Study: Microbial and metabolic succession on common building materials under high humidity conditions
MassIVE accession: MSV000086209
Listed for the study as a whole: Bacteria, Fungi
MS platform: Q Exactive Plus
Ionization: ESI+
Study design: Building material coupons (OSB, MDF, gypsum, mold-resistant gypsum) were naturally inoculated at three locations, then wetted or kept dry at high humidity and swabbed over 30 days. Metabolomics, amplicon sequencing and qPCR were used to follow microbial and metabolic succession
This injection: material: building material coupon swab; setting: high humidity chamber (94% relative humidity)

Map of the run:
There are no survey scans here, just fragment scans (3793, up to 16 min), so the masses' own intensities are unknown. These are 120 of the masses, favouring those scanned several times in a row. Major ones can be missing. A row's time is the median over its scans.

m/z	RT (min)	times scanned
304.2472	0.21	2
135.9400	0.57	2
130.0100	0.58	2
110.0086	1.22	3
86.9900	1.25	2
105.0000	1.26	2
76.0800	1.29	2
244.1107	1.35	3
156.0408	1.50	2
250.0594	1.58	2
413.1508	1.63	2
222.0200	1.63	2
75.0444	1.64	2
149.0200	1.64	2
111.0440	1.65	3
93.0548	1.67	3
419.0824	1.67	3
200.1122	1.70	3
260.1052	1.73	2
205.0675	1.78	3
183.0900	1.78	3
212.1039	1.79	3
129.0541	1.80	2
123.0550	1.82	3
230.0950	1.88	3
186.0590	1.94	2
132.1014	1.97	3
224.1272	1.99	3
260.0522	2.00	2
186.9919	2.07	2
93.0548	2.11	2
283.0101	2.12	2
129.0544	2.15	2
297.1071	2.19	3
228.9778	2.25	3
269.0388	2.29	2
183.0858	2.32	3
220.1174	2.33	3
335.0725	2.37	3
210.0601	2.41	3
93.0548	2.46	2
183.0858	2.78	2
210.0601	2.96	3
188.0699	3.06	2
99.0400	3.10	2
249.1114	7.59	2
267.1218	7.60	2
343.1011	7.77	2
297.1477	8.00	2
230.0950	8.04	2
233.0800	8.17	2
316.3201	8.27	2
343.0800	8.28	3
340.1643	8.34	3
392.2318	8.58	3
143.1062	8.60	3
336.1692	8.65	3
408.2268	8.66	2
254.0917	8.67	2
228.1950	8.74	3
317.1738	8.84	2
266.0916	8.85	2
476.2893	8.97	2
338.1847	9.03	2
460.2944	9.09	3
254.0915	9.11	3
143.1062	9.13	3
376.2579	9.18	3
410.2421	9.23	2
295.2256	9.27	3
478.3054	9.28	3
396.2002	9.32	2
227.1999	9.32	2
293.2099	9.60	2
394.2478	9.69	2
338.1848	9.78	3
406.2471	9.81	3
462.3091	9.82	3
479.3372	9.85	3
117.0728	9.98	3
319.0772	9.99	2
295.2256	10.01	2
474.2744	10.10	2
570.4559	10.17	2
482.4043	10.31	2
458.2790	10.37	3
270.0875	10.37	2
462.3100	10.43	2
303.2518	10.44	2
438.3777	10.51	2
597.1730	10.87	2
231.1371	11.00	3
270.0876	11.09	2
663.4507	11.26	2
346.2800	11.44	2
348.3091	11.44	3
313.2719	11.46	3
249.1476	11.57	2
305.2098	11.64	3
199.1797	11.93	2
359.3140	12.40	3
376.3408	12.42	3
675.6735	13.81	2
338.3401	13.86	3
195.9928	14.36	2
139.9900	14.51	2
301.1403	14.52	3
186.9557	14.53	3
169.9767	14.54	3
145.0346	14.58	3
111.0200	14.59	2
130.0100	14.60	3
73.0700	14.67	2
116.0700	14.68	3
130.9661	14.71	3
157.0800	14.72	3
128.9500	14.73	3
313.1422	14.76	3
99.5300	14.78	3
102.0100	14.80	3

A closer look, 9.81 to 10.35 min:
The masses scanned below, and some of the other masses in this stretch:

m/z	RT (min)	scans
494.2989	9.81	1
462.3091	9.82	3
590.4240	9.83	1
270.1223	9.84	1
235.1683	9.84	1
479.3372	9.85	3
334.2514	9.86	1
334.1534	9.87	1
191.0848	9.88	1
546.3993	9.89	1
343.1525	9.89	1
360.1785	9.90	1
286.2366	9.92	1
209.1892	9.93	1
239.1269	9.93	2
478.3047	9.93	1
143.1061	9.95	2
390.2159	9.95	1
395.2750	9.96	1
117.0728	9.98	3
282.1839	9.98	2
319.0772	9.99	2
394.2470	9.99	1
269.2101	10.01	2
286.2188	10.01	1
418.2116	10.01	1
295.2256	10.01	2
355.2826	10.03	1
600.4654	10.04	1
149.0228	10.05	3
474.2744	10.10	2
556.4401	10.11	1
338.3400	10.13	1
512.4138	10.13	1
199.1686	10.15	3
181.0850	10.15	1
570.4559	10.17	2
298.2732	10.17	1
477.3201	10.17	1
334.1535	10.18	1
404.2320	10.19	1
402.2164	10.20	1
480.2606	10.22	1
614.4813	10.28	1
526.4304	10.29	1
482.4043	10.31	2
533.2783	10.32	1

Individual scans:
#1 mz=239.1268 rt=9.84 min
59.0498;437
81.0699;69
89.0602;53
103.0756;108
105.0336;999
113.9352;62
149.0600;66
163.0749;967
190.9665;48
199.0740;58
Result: C13H19O4+; most likely C13H18O4 as [M+H]+. No structure assigned.
Ranked candidates for C13H18O4 [M+H]+:
  2-[2-(2-methoxyethoxy)ethoxy]-1-phenylethanone, COCCOCCOCC(=O)c1ccccc1 0.14
  1-(2-hydroxypropoxy)propan-2-yl benzoate, CC(O)COCC(C)OC(=O)c1ccccc1 0.09
  other 0.77
Assigned peaks:
  59.0498 C3H7O+
  81.0699 C6H9+
  89.0602 C4H9O2+
  103.0756 C5H11O2+
  105.0336 C7H5O+
  149.0600 C9H9O2+ (loss of C4H10O2)
  163.0749 C10H11O2+ (loss of C3H8O2)

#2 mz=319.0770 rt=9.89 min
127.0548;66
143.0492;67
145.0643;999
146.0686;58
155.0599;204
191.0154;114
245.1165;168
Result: C20H15O2S+; most likely C20H14O2S as [M+H]+. No structure assigned.
Ranked candidates for C20H14O2S [M+H]+:
  2-naphthalen-2-ylsulfonylnaphthalene, O=S(=O)(c1ccc2ccccc2c1)c1ccc2ccccc2c1 0.18
  1-naphthalen-1-ylsulfonylnaphthalene, O=S(=O)(c1cccc2ccccc12)c1cccc2ccccc12 0.15
  2-naphthalen-1-ylsulfonylnaphthalene, O=S(=O)(c1ccc2ccccc2c1)c1cccc2ccccc12 0.10
  other 0.57
Assigned peaks:
  127.0548 C10H7+
  143.0492 C10H7O+
  145.0643 C10H9O+
  191.0154 C10H7O2S+

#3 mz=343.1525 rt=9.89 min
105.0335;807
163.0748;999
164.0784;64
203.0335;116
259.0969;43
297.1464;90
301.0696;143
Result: Composition C20H23O5+; not identified further. Likely class: Benzene and substituted derivatives.
Assigned peaks:
  105.0335 C7H5O+
  163.0748 C10H11O2+
  203.0335 C11H7O4+
  259.0969 C15H15O4+ (loss of C5H8O)

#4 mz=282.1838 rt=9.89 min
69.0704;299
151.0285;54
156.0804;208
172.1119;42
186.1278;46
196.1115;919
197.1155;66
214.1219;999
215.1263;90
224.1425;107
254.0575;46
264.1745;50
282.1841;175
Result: Composition C19H24NO+; not identified further.
Assigned peaks:
  69.0704 C5H9+
  156.0804 C11H10N+
  172.1119 C12H14N+
  186.1278 C13H16N+ (loss of C6H8O)
  196.1115 C14H14N+ (loss of C5H10O)
  214.1219 C14H16NO+ (loss of C5H8)
  224.1425 C16H18N+ (loss of C3H6O)
  264.1745 C19H22N+ (loss of H2O)
  282.1841 precursor

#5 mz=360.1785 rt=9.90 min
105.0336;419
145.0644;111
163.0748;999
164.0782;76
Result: Tentatively Di(propylene glycol) dibenzoate, CC(COCC(C)OC(=O)c1ccccc1)OC(=O)c1ccccc1 (C20H22O5, [M+NH4]+). Likely class: Benzene and substituted derivatives.
Ranked candidates for C20H22O5 [M+NH4]+:
  Di(propylene glycol) dibenzoate, CC(COCC(C)OC(=O)c1ccccc1)OC(=O)c1ccccc1 0.63
  2-(2-benzoyloxypropoxy)propyl benzoate, CC(COC(=O)c1ccccc1)OCC(C)OC(=O)c1ccccc1 0.14
  2-(1-benzoyloxypropan-2-yloxy)propyl benzoate, CC(COC(=O)c1ccccc1)OC(C)COC(=O)c1ccccc1 0.06
  3-(3-benzoyloxypropoxy)propyl benzoate, O=C(OCCCOCCCOC(=O)c1ccccc1)c1ccccc1 0.04
  other 0.13
Assigned peaks:
  105.0336 C7H5O+
  145.0644 C10H9O+
  163.0748 C10H11O2+

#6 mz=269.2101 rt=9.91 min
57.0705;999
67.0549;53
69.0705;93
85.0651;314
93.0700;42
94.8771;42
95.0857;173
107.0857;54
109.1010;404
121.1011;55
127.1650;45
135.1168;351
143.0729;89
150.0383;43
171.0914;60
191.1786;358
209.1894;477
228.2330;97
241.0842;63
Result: Composition C16H29O3+; not identified further.
Assigned peaks:
  57.0705 C4H9+
  67.0549 C5H7+
  69.0705 C5H9+
  85.0651 C5H9O+
  93.0700 C7H9+
  95.0857 C7H11+
  107.0857 C8H11+
  109.1010 C8H13+
  121.1011 C9H13+
  135.1168 C10H15+
  191.1786 C14H23+ (loss of C2H6O3)
  209.1894 C14H25O+ (loss of C2H4O2)

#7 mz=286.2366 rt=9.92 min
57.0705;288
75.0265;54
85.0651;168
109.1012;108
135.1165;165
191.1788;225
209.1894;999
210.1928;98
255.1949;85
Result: C16H32NO3+; most likely C16H28O3 as [M+NH4]+. No structure assigned.
Assigned peaks:
  57.0705 C4H9+
  85.0651 C5H9O+
  109.1012 C8H13+
  135.1165 C10H15+
  191.1788 C14H23+
  209.1894 C14H25O+ (loss of C2H7NO2)
  255.1949 C15H27O3+ (loss of CH5N)

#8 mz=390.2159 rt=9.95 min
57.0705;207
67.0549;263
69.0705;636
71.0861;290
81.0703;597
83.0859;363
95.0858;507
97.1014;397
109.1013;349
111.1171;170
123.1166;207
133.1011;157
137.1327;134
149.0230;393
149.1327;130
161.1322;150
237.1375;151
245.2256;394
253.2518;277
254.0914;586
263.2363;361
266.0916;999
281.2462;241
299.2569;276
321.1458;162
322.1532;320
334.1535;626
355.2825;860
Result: C24H28N3O2+; most likely C24H27N3O2 as [M+H]+. No structure assigned.
Assigned peaks:
  57.0705 C4H9+
  67.0549 C5H7+
  69.0705 C5H9+
  71.0861 C5H11+
  81.0703 C6H9+
  83.0859 C6H11+
  95.0858 C7H11+
  97.1014 C7H13+
  109.1013 C8H13+
  111.1171 C8H15+
  123.1166 C9H15+
  133.1011 C10H13+
  137.1327 C10H17+
  149.1327 C11H17+
  161.1322 C12H17+
  237.1375 C16H17N2+
  254.0914 C14H12N3O2+
  266.0916 C15H12N3O2+
  321.1458 C19H19N3O2+•
  322.1532 C19H20N3O2+ (loss of C5H8)
  334.1535 C20H20N3O2+ (loss of C4H8)

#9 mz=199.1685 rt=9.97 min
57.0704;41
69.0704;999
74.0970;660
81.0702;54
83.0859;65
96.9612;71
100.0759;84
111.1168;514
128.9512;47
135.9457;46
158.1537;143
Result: C12H23O2+; most likely C12H22O2 as [M+H]+. No structure assigned.
Assigned peaks:
  57.0704 C4H9+
  69.0704 C5H9+
  81.0702 C6H9+
  83.0859 C6H11+
  111.1168 C8H15+ (loss of C4H8O2)

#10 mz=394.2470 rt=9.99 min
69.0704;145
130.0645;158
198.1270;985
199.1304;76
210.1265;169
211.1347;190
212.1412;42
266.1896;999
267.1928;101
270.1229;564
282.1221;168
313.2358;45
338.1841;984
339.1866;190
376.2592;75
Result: C24H32N3O2+; most likely C24H31N3O2 as [M+H]+. No structure assigned. Likely class: Carboxylic acids and derivatives.
Ranked candidates for C24H31N3O2 [M+H]+:
  tardioxopiperazine A, C=CC(C)(C)c1[nH]c2ccc(CC=C(C)C)cc2c1CC1N=C(O)C(C)N=C1O 0.24
  C=CC(C)(C)c1[nH]c2c(CC=C(C)C)cccc2c1CC1NC(=O)C(C)NC1=O 0.20
  CC(C)=CCC12CC3C(=O)NC(C)C(=O)N3C1(CC=C(C)C)Nc1ccccc12 0.05
  CC(C)=CCN1c2ccccc2C2(CC=C(C)C)CC3C(=O)NC(C)C(=O)N3C12 0.04
  other 0.47
Assigned peaks:
  69.0704 C5H9+
  130.0645 C9H8N+
  198.1270 C14H16N+
  210.1265 C15H16N+
  211.1347 C15H17N+•
  266.1896 C19H24N+
  270.1229 C15H16N3O2+
  282.1221 C16H16N3O2+
  338.1841 C20H24N3O2+ (loss of C4H8)

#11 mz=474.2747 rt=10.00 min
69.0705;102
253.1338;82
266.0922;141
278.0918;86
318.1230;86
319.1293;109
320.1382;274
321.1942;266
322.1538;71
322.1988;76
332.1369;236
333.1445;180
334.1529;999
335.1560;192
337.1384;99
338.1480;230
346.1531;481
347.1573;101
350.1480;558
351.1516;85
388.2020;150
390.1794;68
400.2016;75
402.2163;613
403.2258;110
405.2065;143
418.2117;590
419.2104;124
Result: C29H36N3O3+; most likely C29H35N3O3 as [M+H]+. No structure assigned.
Assigned peaks:
  69.0705 C5H9+
  253.1338 C16H17N2O+
  266.0922 C15H12N3O2+
  278.0918 C16H12N3O2+
  318.1230 C19H16N3O2+
  320.1382 C19H18N3O2+
  321.1942 C21H25N2O+
  322.1538 C19H20N3O2+
  334.1529 C20H20N3O2+
  338.1480 C19H20N3O3+
  346.1531 C21H20N3O2+
  350.1480 C20H20N3O3+
  388.2020 C24H26N3O2+ (loss of C5H10O)
  390.1794 C23H24N3O3+ (loss of C6H12)
  400.2016 C25H26N3O2+ (loss of C4H10O)
  402.2163 C25H28N3O2+ (loss of C4H8O)
  403.2258 C27H31O3+ (loss of C2H5N3)
  405.2065 C29H27NO+•
  418.2117 C25H28N3O3+ (loss of C4H8)

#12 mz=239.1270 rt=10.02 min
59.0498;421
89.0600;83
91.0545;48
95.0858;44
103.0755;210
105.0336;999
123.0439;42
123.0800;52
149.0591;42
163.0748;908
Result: C13H19O4+; most likely C13H18O4 as [M+H]+. No structure assigned.
Ranked candidates for C13H18O4 [M+H]+:
  2-[2-(2-methoxyethoxy)ethoxy]-1-phenylethanone, COCCOCCOCC(=O)c1ccccc1 0.14
  1-(2-hydroxypropoxy)propan-2-yl benzoate, CC(O)COCC(C)OC(=O)c1ccccc1 0.09
  other 0.77
Assigned peaks:
  59.0498 C3H7O+
  89.0600 C4H9O2+
  91.0545 C7H7+
  95.0858 C7H11+
  103.0755 C5H11O2+
  105.0336 C7H5O+
  123.0439 C7H7O2+
  123.0800 C8H11O+
  149.0591 C9H9O2+ (loss of C4H10O2)
  163.0748 C10H11O2+ (loss of C3H8O2)

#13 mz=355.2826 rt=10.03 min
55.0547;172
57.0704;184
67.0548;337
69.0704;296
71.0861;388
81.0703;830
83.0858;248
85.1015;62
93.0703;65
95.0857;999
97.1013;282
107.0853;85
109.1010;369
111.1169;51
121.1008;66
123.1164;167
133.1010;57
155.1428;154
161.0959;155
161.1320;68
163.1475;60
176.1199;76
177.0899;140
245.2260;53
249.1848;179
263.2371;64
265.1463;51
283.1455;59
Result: Composition C21H39O4+; not identified further.
Assigned peaks:
  55.0547 C4H7+
  57.0704 C4H9+
  67.0548 C5H7+
  69.0704 C5H9+
  71.0861 C5H11+
  81.0703 C6H9+
  83.0858 C6H11+
  85.1015 C6H13+
  93.0703 C7H9+
  95.0857 C7H11+
  97.1013 C7H13+
  107.0853 C8H11+
  109.1010 C8H13+
  111.1169 C8H15+
  121.1008 C9H13+
  123.1164 C9H15+
  133.1010 C10H13+
  155.1428 C10H19O+
  161.0959 C11H13O+
  161.1320 C12H17+
  163.1475 C12H19+
  177.0899 C11H13O2+
  245.2260 C18H29+
  263.2371 C18H31O+ (loss of C3H8O3)

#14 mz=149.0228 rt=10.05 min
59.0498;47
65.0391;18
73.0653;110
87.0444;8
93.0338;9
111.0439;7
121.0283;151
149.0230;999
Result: Composition C8H5O3+; not identified further.
Assigned peaks:
  65.0391 C5H5+ (loss of C3O3)
  93.0338 C6H5O+ (loss of C2O2)
  121.0283 C7H5O2+ (loss of CO)
  149.0230 precursor

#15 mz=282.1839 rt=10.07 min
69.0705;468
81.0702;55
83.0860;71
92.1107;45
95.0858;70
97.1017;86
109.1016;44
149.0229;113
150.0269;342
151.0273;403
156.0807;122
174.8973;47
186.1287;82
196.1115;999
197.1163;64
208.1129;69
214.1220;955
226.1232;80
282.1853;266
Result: C19H24NO+; most likely C19H23NO as [M+H]+. No structure assigned.
Ranked candidates for C19H23NO [M+H]+:
  C=CC(C)(C)c1[nH]c2cc(CC=C(C)C)ccc2c1C=O 0.24
  C=CC(C)(C)c1[nH]c2ccc(CC=C(C)C)cc2c1C=O 0.22
  CC(C)=CCC(C)(C=C(C)C=O)c1ccc(C)c(C#N)c1 0.04
  other 0.50
Assigned peaks:
  69.0705 C5H9+
  81.0702 C6H9+
  83.0860 C6H11+
  95.0858 C7H11+
  97.1017 C7H13+
  109.1016 C8H13+
  156.0807 C11H10N+
  196.1115 C14H14N+ (loss of C5H10O)
  208.1129 C15H14N+ (loss of C4H10O)
  214.1220 C14H16NO+ (loss of C5H8)
  226.1232 C15H16NO+ (loss of C4H8)
  282.1853 precursor

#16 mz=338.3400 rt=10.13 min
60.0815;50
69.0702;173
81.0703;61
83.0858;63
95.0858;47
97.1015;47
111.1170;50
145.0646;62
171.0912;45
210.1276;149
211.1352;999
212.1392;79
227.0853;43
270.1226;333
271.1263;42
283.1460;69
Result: Best ion formula, uncertain: C22H44NO+. The call may need more than this one scan. Much of the strong signal is not assigned to this ion.

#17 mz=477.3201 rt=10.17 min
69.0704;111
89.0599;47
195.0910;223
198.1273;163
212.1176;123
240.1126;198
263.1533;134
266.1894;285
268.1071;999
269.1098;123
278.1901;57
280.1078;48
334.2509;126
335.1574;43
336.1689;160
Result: Best ion formula, uncertain: C29H41N4O2+.
Assigned peaks:
  69.0704 C5H9+
  195.0910 C13H11N2+
  198.1273 C14H16N+
  212.1176 C13H14N3+
  240.1126 C14H14N3O+
  263.1533 C18H19N2+
  266.1894 C19H24N+
  268.1071 C15H14N3O2+
  278.1901 C20H24N+
  280.1078 C16H14N3O2+
  334.2509 C24H32N+
  336.1689 C20H22N3O2+

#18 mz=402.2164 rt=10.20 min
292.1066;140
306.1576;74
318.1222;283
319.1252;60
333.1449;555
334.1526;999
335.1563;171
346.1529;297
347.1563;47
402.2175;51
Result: C25H28N3O2+; most likely C25H27N3O2 as [M+H]+. No structure assigned.

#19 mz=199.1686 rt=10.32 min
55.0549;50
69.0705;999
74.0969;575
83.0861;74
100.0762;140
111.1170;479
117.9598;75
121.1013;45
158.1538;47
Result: C12H23O2+; most likely C12H22O2 as [M+H]+. No structure assigned.
Assigned peaks:
  55.0549 C4H7+
  69.0705 C5H9+
  83.0861 C6H11+
  111.1170 C8H15+ (loss of C4H8O2)
  121.1013 C9H13+

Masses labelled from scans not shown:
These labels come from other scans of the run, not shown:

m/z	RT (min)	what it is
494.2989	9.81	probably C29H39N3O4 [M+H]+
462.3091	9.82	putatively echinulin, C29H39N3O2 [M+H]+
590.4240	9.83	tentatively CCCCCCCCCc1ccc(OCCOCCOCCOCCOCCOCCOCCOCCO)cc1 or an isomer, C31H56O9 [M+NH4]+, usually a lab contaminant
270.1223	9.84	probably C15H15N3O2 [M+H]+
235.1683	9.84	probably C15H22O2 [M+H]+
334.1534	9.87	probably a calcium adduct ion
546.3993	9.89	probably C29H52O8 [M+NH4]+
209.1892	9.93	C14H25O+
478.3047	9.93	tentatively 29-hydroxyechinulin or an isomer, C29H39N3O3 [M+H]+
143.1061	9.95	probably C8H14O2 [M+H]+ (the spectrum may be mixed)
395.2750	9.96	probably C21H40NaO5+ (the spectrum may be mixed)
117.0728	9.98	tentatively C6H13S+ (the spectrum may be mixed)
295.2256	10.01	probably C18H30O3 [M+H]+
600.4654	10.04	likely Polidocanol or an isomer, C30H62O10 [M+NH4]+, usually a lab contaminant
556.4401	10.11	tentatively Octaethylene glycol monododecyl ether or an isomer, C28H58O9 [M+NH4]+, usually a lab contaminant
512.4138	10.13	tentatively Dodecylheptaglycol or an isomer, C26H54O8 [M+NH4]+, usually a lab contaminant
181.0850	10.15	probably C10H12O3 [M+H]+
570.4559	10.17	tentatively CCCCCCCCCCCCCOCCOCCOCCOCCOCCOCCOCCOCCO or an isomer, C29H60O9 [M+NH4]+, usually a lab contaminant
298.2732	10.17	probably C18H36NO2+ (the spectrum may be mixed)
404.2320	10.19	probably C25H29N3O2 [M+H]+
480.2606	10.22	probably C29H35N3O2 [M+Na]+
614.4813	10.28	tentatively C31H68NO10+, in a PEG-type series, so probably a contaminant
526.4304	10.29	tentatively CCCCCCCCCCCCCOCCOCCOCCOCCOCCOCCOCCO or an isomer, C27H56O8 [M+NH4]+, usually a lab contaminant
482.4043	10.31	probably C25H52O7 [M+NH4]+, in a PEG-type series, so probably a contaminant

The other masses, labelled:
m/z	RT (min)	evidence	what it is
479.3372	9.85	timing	probably [M+NH4]+ of the molecule that gives 462.3091 (putatively echinulin)
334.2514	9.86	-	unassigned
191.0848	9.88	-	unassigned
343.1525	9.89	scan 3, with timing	probably [M+H]+ of the molecule that gives 360.1785 (tentatively Di(propylene glycol) dibenzoate), usually a lab contaminant
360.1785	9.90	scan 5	tentatively Di(propylene glycol) dibenzoate, C20H22O5 [M+NH4]+, usually a lab contaminant
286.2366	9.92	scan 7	probably C16H28O3 [M+NH4]+
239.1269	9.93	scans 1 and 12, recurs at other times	probably C13H18O4 [M+H]+ (perhaps background, or a peak's tail)
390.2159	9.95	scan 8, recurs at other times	probably C24H27N3O2 [M+H]+ (perhaps background, or a peak's tail)
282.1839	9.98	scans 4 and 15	probably C19H23NO [M+H]+
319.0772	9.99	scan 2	probably C20H14O2S [M+H]+
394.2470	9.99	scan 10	probably C24H31N3O2 [M+H]+
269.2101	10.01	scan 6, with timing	probably [M+H]+ of the molecule that gives 286.2366 (C16H28O3)
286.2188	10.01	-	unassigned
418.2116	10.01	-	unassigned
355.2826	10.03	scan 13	C21H39O4+
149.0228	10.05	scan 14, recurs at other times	C8H5O3+ (perhaps background, or a peak's tail)
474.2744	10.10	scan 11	probably C29H35N3O3 [M+H]+
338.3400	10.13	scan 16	tentatively C22H44NO+ (the spectrum may be mixed)
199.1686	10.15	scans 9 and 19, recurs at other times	probably C12H22O2 [M+H]+ (perhaps background, or a peak's tail)
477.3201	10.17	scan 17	tentatively C29H41N4O2+
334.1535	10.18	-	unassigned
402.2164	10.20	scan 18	probably C25H27N3O2 [M+H]+
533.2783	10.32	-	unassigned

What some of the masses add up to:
- At 9.82 min, 2 masses probably come from one molecule, putatively echinulin (C29H39N3O2): 462.3091 [M+H]+ and 479.3372 [M+NH4]+.
- At 9.90 min, 2 masses probably come from one molecule, tentatively Di(propylene glycol) dibenzoate (C20H22O5), usually a lab contaminant: 360.1785 [M+NH4]+ and 343.1525 [M+H]+.
- At 9.92 min, 2 masses probably come from one molecule, C16H28O3: 286.2366 [M+NH4]+ and 269.2101 [M+H]+.